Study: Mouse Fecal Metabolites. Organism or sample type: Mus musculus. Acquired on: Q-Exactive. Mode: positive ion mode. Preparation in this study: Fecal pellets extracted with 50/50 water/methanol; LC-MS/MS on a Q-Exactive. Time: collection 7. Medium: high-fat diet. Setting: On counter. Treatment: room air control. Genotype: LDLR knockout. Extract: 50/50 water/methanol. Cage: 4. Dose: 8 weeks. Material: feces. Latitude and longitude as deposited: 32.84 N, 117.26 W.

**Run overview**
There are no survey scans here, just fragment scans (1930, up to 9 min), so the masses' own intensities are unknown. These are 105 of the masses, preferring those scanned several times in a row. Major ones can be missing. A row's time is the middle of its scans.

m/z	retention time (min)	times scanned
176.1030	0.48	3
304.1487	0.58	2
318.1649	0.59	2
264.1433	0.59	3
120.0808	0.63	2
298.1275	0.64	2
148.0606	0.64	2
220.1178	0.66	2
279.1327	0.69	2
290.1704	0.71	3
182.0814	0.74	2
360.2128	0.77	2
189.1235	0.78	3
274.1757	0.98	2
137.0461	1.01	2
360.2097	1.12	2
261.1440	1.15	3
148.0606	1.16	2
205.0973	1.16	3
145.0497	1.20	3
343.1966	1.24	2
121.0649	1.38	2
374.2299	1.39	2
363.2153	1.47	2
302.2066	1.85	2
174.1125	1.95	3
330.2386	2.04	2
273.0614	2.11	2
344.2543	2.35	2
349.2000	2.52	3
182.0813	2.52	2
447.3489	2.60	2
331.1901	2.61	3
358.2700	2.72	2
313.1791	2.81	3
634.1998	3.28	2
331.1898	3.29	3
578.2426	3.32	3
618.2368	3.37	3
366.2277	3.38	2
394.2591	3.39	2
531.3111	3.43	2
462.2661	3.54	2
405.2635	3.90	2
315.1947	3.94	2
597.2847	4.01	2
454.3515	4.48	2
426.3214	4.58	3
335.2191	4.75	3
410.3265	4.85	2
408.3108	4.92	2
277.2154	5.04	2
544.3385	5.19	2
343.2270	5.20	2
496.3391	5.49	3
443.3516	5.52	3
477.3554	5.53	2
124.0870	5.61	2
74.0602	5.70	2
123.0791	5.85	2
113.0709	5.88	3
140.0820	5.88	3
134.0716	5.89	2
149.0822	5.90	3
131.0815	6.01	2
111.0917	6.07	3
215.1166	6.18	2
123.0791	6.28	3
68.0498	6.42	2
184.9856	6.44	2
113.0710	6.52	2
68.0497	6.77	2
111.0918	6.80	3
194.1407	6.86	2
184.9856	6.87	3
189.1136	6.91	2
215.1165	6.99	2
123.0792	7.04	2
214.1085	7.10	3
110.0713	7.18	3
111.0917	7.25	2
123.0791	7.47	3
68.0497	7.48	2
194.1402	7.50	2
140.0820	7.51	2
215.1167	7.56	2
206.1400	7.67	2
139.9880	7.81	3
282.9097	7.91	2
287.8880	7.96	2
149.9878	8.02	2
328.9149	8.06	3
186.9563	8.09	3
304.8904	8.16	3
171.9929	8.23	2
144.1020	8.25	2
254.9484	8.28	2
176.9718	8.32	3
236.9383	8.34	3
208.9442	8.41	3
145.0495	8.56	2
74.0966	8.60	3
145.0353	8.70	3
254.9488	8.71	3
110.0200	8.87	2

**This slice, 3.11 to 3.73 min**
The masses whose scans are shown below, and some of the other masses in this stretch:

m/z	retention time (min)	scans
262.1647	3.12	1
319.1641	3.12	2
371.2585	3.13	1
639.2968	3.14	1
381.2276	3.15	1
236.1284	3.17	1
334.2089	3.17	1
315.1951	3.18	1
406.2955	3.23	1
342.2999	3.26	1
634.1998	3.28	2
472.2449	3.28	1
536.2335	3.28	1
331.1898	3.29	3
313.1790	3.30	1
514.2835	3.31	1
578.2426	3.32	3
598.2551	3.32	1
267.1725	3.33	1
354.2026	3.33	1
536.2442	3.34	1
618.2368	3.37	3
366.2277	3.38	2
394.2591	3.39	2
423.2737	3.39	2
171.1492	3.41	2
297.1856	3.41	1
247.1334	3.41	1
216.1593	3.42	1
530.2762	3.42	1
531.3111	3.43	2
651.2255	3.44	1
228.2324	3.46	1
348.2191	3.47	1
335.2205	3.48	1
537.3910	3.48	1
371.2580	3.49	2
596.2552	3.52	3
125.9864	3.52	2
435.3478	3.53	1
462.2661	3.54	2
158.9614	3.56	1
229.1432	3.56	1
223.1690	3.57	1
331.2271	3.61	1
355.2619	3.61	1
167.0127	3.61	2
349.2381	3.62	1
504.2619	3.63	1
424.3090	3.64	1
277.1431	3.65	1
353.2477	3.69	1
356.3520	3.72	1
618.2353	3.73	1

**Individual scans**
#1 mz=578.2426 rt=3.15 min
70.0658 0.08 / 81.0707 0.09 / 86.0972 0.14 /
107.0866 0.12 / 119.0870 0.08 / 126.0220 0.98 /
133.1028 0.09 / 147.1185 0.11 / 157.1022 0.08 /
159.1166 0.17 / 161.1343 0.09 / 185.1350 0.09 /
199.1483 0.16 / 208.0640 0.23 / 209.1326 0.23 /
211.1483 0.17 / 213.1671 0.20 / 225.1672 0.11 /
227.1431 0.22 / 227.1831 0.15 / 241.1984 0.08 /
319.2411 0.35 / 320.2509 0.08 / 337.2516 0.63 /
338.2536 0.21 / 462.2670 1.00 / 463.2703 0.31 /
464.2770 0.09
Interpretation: [M+H-H2O]+ of C26H45NO10S2; a weak lead is 3-Sulfocholyltaurine, CC(CCC(=O)NCCS(=O)(=O)O)C1CCC2C3C(O)CC4CC(OS(=O)(=O)O)CCC4(C)C3CC(O)C12C or something close to it. (p = 0.52). Likely class: Steroids and steroid derivatives.
Possible structures (probability): 3-Sulfocholyltaurine, CC(CCC(=O)NCCS(=O)(=O)O)C1CCC2C3C(O)CC4CC(OS(=O)(=O)O)CCC4(C)C3CC(O)C12C as [M+H-H2O]+, p=20%; CC(CCC(=O)NCCS(=O)(=O)O)C1CCC2C3C(OS(=O)(=O)O)CC4CC(O)CCC4(C)C3CC(O)C12C as [M+H-H2O]+, p=7%; CC(CCC(=O)NCCS(=O)(=O)O)C1CCC2C3C(O)C=C4CC(OS(=O)(=O)O)CCC4(C)C3CCC12C as [M+H]+, p=6%; not listed, p=67%
Annotated peaks: 70.0658: C4H8N+; 81.0707: C6H9+; 86.0972: C5H12N+; 107.0866: C8H11+; 126.0220: C2H8NO3S+; 157.1022: C12H13+; 159.1166: C12H15+; 185.1350: C11H21S+; 199.1483: C15H19+; 208.0640: C7H14NO4S+; 209.1326: C16H17+; 211.1483: C16H19+; 213.1671: C13H25S+; 225.1672: C14H25S+; 227.1431: C16H19O+; 227.1831: C14H27S+; 241.1984: C15H29S+; 319.2411: C24H31+; 337.2516: C24H33O+; 462.2670: C22H40NO9+

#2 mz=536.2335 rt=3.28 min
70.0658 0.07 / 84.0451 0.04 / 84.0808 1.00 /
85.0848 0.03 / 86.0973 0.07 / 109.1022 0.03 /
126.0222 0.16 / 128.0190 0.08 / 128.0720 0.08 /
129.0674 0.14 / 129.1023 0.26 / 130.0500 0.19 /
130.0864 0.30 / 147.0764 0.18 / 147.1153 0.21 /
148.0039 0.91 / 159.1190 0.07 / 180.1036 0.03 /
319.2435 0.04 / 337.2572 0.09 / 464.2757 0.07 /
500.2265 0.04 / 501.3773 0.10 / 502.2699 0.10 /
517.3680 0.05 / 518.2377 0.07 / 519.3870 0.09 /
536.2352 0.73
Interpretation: Small ions: 130.0500 C5H8NO3+, 86.0973 C5H12N+, 84.0808 C5H10N+, 70.0658 C4H8N+. Possible markers: 84.0808 (lysine or pipecolate immonium).

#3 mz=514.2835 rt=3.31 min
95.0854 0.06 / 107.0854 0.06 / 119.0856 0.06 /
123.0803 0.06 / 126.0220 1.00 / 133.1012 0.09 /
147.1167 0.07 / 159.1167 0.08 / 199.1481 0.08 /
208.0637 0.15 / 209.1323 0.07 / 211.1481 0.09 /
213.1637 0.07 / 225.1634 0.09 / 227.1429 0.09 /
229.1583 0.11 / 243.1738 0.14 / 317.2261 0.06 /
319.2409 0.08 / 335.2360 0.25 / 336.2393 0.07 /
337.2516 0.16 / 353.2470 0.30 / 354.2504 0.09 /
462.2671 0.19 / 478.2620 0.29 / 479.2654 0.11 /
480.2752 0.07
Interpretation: [M+H]+ of C26H43NO7S; probably CC(CCC(=O)NCCS(=O)(=O)O)C1CCC2C3C(O)CC4CC(=O)CCC4(C)C3CC(O)C12C or a near isomer. (p = 0.73).
Annotated peaks: 95.0854: C7H11+; 107.0854: C8H11+; 119.0856: C9H11+; 123.0803: C8H11O+; 126.0220: C2H8NO3S+; 133.1012: C10H13+; 147.1167: C11H15+; 159.1167: C12H15+; 199.1481: C15H19+; 208.0637: C7H14NO4S+; 209.1323: C16H17+; 211.1481: C16H19+; 213.1637: C16H21+; 225.1634: C17H21+; 227.1429: C16H19O+; 229.1583: C16H21O+; 243.1738: C17H23O+; 317.2261: C24H29+; 319.2409: C24H31+; 335.2360: C24H31O+; 337.2516: C24H33O+; 353.2470: C24H33O2+; 478.2620: C26H40NO5S+ (2 H2O lost)

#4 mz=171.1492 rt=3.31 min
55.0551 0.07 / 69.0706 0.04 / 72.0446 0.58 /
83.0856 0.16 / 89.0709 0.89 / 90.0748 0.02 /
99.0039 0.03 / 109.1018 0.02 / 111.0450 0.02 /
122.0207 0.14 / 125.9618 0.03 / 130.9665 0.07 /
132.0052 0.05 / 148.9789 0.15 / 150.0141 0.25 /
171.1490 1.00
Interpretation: [M+H]+ of C9H18N2O; best candidate, uncertain: 3-Cyclohexyl-1,1-dimethylurea, CN(C)C(=O)NC1CCCCC1. (p = 0.62).
Possible structures for C9H18N2O [M+H]+ (probability): 3-Cyclohexyl-1,1-dimethylurea, CN(C)C(=O)NC1CCCCC1, p=62%; not listed, p=38%
Annotated peaks: 55.0551: C4H7+; 69.0706: C5H9+; 72.0446: C3H6NO+ (C6H13N lost); 83.0856: C6H11+ (C3H8N2O lost); 89.0709: C3H9N2O+ (C6H10 lost); 171.1490: C9H19N2O+ precursor

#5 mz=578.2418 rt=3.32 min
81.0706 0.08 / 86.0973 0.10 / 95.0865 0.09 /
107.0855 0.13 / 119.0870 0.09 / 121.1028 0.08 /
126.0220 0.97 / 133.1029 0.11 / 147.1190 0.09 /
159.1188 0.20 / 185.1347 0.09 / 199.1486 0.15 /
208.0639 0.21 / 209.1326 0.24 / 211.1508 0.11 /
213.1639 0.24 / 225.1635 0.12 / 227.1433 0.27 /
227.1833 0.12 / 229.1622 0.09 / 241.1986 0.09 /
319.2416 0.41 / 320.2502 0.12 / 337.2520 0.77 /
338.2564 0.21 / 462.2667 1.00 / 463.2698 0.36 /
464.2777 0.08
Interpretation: [M+H-H2O]+ of C26H45NO10S2; a weak lead is 3-Sulfocholyltaurine, CC(CCC(=O)NCCS(=O)(=O)O)C1CCC2C3C(O)CC4CC(OS(=O)(=O)O)CCC4(C)C3CC(O)C12C or something close to it. (p = 0.52). Likely class: Steroids and steroid derivatives.
Possible structures (probability): 3-Sulfocholyltaurine, CC(CCC(=O)NCCS(=O)(=O)O)C1CCC2C3C(O)CC4CC(OS(=O)(=O)O)CCC4(C)C3CC(O)C12C as [M+H-H2O]+, p=20%; CC(CCC(=O)NCCS(=O)(=O)O)C1CCC2C3C(OS(=O)(=O)O)CC4CC(O)CCC4(C)C3CC(O)C12C as [M+H-H2O]+, p=7%; CC(CCC(=O)NCCS(=O)(=O)O)C1CCC2C3C(O)C=C4CC(OS(=O)(=O)O)CCC4(C)C3CCC12C as [M+H]+, p=6%; not listed, p=67%
Annotated peaks: 81.0706: C6H9+; 86.0973: C5H12N+; 95.0865: C7H11+; 107.0855: C8H11+; 126.0220: C2H8NO3S+; 185.1347: C11H21S+; 199.1486: C15H19+; 208.0639: C7H14NO4S+; 209.1326: C16H17+; 211.1508: C13H23S+; 213.1639: C16H21+; 225.1635: C17H21+; 227.1433: C16H19O+; 227.1833: C14H27S+; 229.1622: C13H25OS+; 241.1986: C15H29S+; 319.2416: C24H31+; 320.2502: C24H32+•; 337.2520: C24H33O+; 462.2667: C22H40NO9+

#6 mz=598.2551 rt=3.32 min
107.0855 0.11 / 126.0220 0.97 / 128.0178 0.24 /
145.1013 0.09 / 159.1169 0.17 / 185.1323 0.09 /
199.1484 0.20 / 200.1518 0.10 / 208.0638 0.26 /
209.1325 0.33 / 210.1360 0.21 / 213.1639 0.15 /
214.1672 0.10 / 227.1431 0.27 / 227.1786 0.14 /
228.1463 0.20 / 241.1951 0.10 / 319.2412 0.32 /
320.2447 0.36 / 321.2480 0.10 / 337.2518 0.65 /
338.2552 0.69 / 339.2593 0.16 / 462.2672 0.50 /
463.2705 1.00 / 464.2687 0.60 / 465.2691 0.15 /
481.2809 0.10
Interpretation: Small ions: 159.1169 C12H15+, 145.1013 C11H13+, 107.0855 C8H11+.

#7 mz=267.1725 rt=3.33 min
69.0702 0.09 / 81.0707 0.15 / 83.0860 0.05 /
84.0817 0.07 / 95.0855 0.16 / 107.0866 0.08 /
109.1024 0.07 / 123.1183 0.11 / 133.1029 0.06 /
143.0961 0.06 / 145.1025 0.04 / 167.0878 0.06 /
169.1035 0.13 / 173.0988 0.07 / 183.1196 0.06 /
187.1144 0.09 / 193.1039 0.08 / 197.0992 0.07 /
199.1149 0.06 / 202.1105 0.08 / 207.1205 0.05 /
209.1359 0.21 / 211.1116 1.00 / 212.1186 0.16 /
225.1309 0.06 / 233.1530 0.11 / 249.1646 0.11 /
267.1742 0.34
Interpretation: Ion C19H23O+, likely [M+H-H2O]+ of C19H24O2; structure open. This scan alone may not settle the call. (p = 0.75).
Possible structures (probability): Methyltrienolone, CC1(O)CCC2C3CCC4=CC(=O)CCC4=C3C=CC21C as [M+H-H2O]+, p=26%; 2-(3-methylbut-2-enyl)-5-(2-phenylethyl)phenol, CC(C)=CCc1ccc(CCc2ccccc2)cc1O as [M+H]+, p=13%; not listed, p=61%
Annotated peaks: 69.0702: C5H9+; 81.0707: C6H9+; 83.0860: C6H11+; 95.0855: C7H11+; 107.0866: C8H11+; 211.1116: C15H15O+ (C4H8 lost); 212.1186: C15H16O+•; 249.1646: C19H21+ (H2O lost); 267.1742: C19H23O+ precursor

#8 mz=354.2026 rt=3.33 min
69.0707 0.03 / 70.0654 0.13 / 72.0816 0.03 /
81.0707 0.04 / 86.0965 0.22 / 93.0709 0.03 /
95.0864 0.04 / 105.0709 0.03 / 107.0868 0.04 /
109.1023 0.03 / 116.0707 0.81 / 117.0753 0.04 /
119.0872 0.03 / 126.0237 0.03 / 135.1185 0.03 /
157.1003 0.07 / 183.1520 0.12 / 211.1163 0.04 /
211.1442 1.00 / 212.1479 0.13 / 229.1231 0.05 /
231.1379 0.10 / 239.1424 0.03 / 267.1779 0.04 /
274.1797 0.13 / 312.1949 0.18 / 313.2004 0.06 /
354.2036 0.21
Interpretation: Ion C17H28N3O5+, likely [M+H]+ of C17H27N3O5; structure open. (p = 0.72).
Annotated peaks: 70.0654: C4H8N+; 86.0965: C5H12N+; 116.0707: C5H10NO2+; 157.1003: C12H13+; 211.1442: C11H19N2O2+; 229.1231: C15H17O2+; 231.1379: C15H19O2+; 354.2036: C17H28N3O5+ precursor

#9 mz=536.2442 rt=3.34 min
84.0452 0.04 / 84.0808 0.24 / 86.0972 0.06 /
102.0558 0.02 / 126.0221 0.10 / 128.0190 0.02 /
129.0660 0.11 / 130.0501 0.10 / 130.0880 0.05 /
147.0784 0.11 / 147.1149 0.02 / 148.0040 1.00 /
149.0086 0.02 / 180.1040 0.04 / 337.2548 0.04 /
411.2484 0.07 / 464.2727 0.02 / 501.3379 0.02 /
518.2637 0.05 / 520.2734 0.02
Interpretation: Small ions: 130.0501 C5H8NO3+, 86.0972 C5H12N+, 84.0808 C5H10N+. Possible markers: 84.0808 (lysine or pipecolate immonium).

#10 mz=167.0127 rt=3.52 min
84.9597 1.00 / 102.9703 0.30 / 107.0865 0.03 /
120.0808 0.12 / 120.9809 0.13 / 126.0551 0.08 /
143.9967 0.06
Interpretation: Likely calcium adduct ion: CaC5H7N2O2+. This scan alone may not settle the call. (p = 0.84)

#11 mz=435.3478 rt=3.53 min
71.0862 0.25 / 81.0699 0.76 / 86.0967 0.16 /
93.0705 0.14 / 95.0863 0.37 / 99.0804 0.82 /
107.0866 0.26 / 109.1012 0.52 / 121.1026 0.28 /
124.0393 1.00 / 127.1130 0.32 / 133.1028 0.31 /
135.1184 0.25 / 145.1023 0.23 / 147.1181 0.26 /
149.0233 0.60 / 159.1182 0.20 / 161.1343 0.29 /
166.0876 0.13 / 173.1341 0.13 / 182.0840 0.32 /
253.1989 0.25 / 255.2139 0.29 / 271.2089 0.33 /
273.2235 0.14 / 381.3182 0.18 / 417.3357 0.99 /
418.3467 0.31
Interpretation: Mass differences fit H2O to 417.3357, 3 H2O to 381.3182. Small ions: 109.1012 C8H13+, 107.0866 C8H11+, 95.0863 C7H11+, 93.0705 C7H9+, 86.0967 C5H12N+, 81.0699 C6H9+, 71.0862 C5H11+. Possible markers: 86.0967 (leucine or isoleucine immonium).

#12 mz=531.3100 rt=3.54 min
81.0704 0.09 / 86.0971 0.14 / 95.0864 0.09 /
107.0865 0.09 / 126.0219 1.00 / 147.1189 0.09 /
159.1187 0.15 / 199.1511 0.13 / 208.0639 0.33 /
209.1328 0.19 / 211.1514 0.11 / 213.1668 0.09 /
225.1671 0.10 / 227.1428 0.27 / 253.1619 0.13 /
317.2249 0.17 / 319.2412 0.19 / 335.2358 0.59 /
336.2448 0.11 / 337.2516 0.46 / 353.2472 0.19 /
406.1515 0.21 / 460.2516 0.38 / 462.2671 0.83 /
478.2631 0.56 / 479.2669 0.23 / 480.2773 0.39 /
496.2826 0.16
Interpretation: Ion C26H47N2O7S+, likely [M+NH4]+ of C26H43NO7S; structure open. (p = 0.81). Likely class: Steroids and steroid derivatives. This scan alone may not settle the call.
Possible structures for C26H43NO7S [M+NH4]+ (probability): CC(CCC(=O)NCCS(=O)(=O)O)C1CCC2C3C(=O)C(O)C4CC(O)CCC4(C)C3CCC12C (in silico), p=11%; 7-oxo-taurodeoxycholate, CC(CCC(=O)NCCS(=O)(=O)O)C1CCC2C3C(=O)CC4CC(O)CCC4(C)C3CC(O)C12C, p=11%; not listed, p=78%
Annotated peaks: 81.0704: C6H9+; 86.0971: C5H12N+; 95.0864: C7H11+; 107.0865: C8H11+; 126.0219: C2H8NO3S+; 199.1511: C12H23S+; 208.0639: C7H14NO4S+; 211.1514: C13H23S+; 213.1668: C13H25S+; 225.1671: C14H25S+; 227.1428: C16H19O+; 253.1619: C15H25OS+; 460.2516: C26H38NO4S+; 478.2631: C26H40NO5S+ (2 H2O + NH3 lost)

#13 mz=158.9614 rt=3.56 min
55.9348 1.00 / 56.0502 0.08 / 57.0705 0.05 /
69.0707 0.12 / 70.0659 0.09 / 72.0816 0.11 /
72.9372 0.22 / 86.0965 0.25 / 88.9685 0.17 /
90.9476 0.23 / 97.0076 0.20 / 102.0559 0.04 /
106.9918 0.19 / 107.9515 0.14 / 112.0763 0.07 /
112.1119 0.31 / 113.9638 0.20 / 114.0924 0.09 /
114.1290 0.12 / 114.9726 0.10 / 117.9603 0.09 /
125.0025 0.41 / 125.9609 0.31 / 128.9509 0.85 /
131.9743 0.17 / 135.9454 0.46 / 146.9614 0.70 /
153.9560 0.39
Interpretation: Reads as salt cluster ion. (p = 0.80)

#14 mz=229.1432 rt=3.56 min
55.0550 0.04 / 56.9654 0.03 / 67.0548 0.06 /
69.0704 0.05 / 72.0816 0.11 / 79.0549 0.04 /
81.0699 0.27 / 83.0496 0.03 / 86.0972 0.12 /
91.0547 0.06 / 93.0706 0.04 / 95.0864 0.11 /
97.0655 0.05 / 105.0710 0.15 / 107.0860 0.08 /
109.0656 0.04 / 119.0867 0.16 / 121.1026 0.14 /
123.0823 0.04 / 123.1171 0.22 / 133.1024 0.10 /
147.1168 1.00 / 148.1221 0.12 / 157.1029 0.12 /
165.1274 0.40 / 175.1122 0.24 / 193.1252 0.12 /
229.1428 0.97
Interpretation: Mass differences fit 3 H2O to 175.1122, CH2O2 + H2O to 165.1274. Small ions: 123.1171 C9H15+, 107.0860 C8H11+, 97.0655 C6H9O+, 95.0864 C7H11+, 86.0972 C5H12N+, 81.0699 C6H9+, 72.0816 C4H10N+, 67.0548 C5H7+.

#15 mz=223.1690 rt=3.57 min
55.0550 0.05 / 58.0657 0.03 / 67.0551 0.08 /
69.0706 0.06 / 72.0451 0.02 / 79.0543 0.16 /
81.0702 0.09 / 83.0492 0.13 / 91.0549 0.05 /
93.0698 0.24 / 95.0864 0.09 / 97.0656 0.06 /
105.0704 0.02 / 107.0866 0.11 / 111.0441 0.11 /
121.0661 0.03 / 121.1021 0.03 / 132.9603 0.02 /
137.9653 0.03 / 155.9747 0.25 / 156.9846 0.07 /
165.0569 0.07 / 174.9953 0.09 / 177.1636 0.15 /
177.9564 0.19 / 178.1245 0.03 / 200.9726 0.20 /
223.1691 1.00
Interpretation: Ion C14H23O2+, likely [M+H]+ of C14H22O2; structure open. (p = 0.71).
Annotated peaks: 55.0550: C4H7+; 67.0551: C5H7+; 69.0706: C5H9+; 79.0543: C6H7+; 81.0702: C6H9+; 83.0492: C5H7O+; 91.0549: C7H7+; 93.0698: C7H9+; 95.0864: C7H11+; 97.0656: C6H9O+; 105.0704: C8H9+; 107.0866: C8H11+; 111.0441: C6H7O2+; 121.1021: C9H13+; 177.1636: C13H21+ (CH2O2 lost); 223.1691: C14H23O2+ precursor

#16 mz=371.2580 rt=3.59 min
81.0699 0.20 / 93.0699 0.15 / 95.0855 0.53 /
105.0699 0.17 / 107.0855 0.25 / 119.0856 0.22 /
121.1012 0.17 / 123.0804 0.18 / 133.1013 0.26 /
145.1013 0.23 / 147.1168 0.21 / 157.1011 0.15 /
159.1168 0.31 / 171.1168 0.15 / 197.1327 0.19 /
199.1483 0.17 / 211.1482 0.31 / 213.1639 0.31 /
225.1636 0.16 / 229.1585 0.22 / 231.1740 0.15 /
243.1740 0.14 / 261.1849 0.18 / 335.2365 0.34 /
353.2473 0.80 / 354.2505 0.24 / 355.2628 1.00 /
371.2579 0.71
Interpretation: Ion formula C24H35O3+; adduct and structure open. May be an in-source fragment. (p = 1.00).
Annotated peaks: 81.0699: C6H9+; 93.0699: C7H9+; 95.0855: C7H11+; 105.0699: C8H9+; 107.0855: C8H11+; 119.0856: C9H11+; 121.1012: C9H13+; 123.0804: C8H11O+; 133.1013: C10H13+; 145.1013: C11H13+; 147.1168: C11H15+; 157.1011: C12H13+; 159.1168: C12H15+; 171.1168: C13H15+; 197.1327: C15H17+; 199.1483: C15H19+; 211.1482: C16H19+; 213.1639: C16H21+; 225.1636: C17H21+; 229.1585: C16H21O+; 231.1740: C16H23O+; 243.1740: C17H23O+; 261.1849: C17H25O2+; 335.2365: C24H31O+ (2 H2O lost); 353.2473: C24H33O2+ (H2O lost); 371.2579: C24H35O3+ precursor

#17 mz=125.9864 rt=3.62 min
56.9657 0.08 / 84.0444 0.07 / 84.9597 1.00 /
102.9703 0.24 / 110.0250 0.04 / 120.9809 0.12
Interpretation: Likely calcium adduct ion: CaC3H4NO2+. (p = 0.65)

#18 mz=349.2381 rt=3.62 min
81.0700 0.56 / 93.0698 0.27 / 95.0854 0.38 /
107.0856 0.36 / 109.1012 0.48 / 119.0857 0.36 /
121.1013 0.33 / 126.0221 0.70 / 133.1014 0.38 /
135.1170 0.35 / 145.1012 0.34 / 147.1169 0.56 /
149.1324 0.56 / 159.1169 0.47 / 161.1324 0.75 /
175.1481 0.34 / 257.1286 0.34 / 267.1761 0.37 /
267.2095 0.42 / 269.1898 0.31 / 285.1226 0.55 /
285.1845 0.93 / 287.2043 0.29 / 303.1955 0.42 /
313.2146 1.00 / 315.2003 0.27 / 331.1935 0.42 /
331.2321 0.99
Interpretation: Ion C21H33O4+, likely [M+H]+ of C21H32O4; structure open. (p = 0.72).
Possible structures for C21H32O4 [M+H]+ (probability): Alfadolone, CC12CC(=O)C3C(CCC4CC(O)CCC43C)C1CCC2C(=O)CO, p=38%; CC(=O)C1(O)CCC2C3CCC4CC(O)CCC4(C)C3C(=O)CC21C, p=10%; not listed, p=52%
Annotated peaks: 81.0700: C6H9+; 93.0698: C7H9+; 95.0854: C7H11+; 107.0856: C8H11+; 109.1012: C8H13+; 119.0857: C9H11+; 121.1013: C9H13+; 133.1014: C10H13+; 135.1170: C10H15+; 145.1012: C11H13+; 147.1169: C11H15+; 149.1324: C11H17+; 159.1169: C12H15+; 161.1324: C12H17+; 175.1481: C13H19+; 267.1761: C19H23O+; 267.2095: C20H27+; 269.1898: C19H25O+; 285.1845: C19H25O2+; 303.1955: C19H27O3+ (C2H6O lost); 313.2146: C21H29O2+ (2 H2O lost)

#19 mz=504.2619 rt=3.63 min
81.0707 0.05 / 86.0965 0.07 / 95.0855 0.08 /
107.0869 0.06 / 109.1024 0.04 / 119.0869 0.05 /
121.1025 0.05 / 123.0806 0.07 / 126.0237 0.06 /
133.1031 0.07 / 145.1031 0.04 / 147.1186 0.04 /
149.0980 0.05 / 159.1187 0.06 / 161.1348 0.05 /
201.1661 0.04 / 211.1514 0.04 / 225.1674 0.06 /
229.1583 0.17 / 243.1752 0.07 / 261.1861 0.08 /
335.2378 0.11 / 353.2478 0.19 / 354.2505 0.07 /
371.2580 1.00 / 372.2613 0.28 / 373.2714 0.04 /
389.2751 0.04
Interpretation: Ion formula C24H42NO8S+; adduct and structure open.

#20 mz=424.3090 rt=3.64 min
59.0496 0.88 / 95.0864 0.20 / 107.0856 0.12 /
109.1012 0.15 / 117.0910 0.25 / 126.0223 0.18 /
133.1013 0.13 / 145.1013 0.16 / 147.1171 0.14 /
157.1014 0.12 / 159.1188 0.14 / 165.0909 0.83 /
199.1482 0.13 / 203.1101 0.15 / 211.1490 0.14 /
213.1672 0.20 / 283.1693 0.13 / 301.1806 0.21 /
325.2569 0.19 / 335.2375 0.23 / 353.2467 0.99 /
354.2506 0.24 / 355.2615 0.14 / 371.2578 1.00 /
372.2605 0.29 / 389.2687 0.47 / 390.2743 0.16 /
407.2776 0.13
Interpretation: [M+NH4]+ of C24H38O5; probably 3-alpha-7-beta-12-keto, CC(CCC(=O)O)C1CCC2C3C(O)CC4CC(O)CCC4(C)C3CC(=O)C12C or a near isomer. (p = 0.79). Likely class: Steroids and steroid derivatives.
Possible structures for C24H38O5 [M+NH4]+ (probability): 3-alpha-7-beta-12-keto, CC(CCC(=O)O)C1CCC2C3C(O)CC4CC(O)CCC4(C)C3CC(=O)C12C, p=40%; 3alpha,12beta-Dihydroxy-11-oxo-5beta-cholan-24-oic Acid, CC(CCC(=O)O)C1CCC2C3CCC4CC(O)CCC4(C)C3C(=O)C(O)C12C, p=10%; CC(CCC(=O)O)C1CCC2C3OC(=O)CC4CC(O)CCC4(C)C3CCC12C, p=4%; not listed, p=46%
Annotated peaks: 59.0496: C3H7O+; 95.0864: C7H11+; 107.0856: C8H11+; 109.1012: C8H13+; 117.0910: C6H13O2+; 133.1013: C10H13+; 145.1013: C11H13+; 147.1171: C11H15+; 157.1014: C12H13+; 165.0909: C10H13O2+; 199.1482: C15H19+; 211.1490: C16H19+; 335.2375: C24H31O+; 353.2467: C24H33O2+; 371.2578: C24H35O3+ (2 H2O + NH3 lost); 389.2687: C24H37O4+ (H2O + NH3 lost); 407.2776: C24H39O5+ (NH3 lost)

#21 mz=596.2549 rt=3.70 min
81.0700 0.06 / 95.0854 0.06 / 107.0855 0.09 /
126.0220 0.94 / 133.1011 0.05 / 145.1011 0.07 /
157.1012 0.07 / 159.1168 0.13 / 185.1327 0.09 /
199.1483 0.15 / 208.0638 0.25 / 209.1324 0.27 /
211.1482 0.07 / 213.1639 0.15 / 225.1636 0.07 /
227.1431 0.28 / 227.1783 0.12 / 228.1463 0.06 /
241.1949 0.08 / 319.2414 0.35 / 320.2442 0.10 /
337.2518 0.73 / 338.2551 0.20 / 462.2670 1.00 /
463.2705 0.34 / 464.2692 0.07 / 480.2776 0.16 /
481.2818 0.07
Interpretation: [M+H]+ of C26H45NO10S2; a weak lead is 3-Sulfocholyltaurine, CC(CCC(=O)NCCS(=O)(=O)O)C1CCC2C3C(O)CC4CC(OS(=O)(=O)O)CCC4(C)C3CC(O)C12C or something close to it. (p = 0.52).
Possible structures for C26H45NO10S2 [M+H]+ (probability): 3-Sulfocholyltaurine, CC(CCC(=O)NCCS(=O)(=O)O)C1CCC2C3C(O)CC4CC(OS(=O)(=O)O)CCC4(C)C3CC(O)C12C, p=40%; CC(CCC(=O)NCCS(=O)(=O)O)C1CCC2C3C(OS(=O)(=O)O)CC4CC(O)CCC4(C)C3CC(O)C12C, p=13%; CC(CCC(=O)NCCS(=O)(=O)O)C1CCC2C3C(OS(=O)(=O)O)C(O)C4CC(O)CCC4(C)C3CCC12C, p=6%; not listed, p=41%
Annotated peaks: 81.0700: C6H9+; 95.0854: C7H11+; 107.0855: C8H11+; 126.0220: C2H8NO3S+; 133.1011: C10H13+; 145.1011: C11H13+; 157.1012: C12H13+; 159.1168: C12H15+; 185.1327: C14H17+; 199.1483: C15H19+; 208.0638: C7H14NO4S+; 209.1324: C16H17+; 211.1482: C16H19+; 213.1639: C16H21+; 225.1636: C17H21+; 227.1431: C16H19O+; 227.1783: C17H23+; 241.1949: C18H25+; 319.2414: C24H31+; 337.2518: C24H33O+; 462.2670: C22H40NO9+; 480.2776: C22H42NO10+

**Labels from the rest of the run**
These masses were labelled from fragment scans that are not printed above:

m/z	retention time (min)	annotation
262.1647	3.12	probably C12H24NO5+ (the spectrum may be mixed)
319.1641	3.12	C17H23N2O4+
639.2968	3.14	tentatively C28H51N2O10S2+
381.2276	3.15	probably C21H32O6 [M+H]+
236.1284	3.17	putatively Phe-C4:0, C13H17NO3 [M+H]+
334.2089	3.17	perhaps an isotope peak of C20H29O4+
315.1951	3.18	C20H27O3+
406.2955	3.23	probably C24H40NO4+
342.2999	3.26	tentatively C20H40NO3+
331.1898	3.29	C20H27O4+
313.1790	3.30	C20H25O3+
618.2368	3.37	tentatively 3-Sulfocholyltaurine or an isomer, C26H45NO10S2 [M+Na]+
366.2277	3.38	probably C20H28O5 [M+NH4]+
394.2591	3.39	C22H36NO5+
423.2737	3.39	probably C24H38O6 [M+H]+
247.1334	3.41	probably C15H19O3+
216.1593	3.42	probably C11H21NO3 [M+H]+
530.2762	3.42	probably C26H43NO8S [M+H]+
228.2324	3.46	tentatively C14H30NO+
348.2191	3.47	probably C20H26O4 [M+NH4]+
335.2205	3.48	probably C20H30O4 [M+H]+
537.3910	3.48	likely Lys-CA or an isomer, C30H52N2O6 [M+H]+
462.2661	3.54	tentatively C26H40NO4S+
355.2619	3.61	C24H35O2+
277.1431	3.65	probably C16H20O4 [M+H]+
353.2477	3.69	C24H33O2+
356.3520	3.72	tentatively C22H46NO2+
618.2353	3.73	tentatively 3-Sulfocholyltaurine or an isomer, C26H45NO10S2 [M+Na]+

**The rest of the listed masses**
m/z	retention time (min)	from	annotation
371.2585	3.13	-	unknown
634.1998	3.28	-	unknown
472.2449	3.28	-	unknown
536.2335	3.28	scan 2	unknown
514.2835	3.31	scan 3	likely CC(CCC(=O)NCCS(=O)(=O)O)C1CCC2C3C(O)CC4CC(=O)CCC4(C)C3CC(O)C12C or an isomer, C26H43NO7S [M+H]+
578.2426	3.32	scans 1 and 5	tentatively 3-Sulfocholyltaurine or an isomer, C26H45NO10S2 [M+H-H2O]+
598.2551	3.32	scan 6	unknown
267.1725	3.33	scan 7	probably C19H24O2 [M+H-H2O]+
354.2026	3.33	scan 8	probably C17H27N3O5 [M+H]+
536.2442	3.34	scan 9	unknown
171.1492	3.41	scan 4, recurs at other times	tentatively 3-Cyclohexyl-1,1-dimethylurea, C9H18N2O [M+H]+ (perhaps background, or a peak's tail)
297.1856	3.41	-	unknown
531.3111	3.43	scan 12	probably C26H43NO7S [M+NH4]+
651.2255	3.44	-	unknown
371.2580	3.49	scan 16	C24H35O3+
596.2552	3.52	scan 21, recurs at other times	tentatively 3-Sulfocholyltaurine or an isomer, C26H45NO10S2 [M+H]+ (perhaps background, or a peak's tail)
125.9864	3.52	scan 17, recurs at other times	probably a calcium adduct ion (perhaps background, or a peak's tail)
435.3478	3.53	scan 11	unknown
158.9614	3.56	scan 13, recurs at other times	probably a salt cluster ion (perhaps background, or a peak's tail)
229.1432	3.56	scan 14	unknown
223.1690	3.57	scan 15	probably C14H22O2 [M+H]+
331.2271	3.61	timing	probably [M+H-H2O]+ of the molecule that gives 349.2381 (C21H32O4)
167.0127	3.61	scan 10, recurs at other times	probably a calcium adduct ion (perhaps background, or a peak's tail)
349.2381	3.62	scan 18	probably C21H32O4 [M+H]+
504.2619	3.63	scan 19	probably C24H42NO8S+
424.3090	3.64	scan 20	likely 3-alpha-7-beta-12-keto or an isomer, C24H38O5 [M+NH4]+

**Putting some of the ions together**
- At 3.62 min, 2 masses probably come from one molecule, C21H32O4: 349.2381 [M+H]+ and 331.2271 [M+H-H2O]+.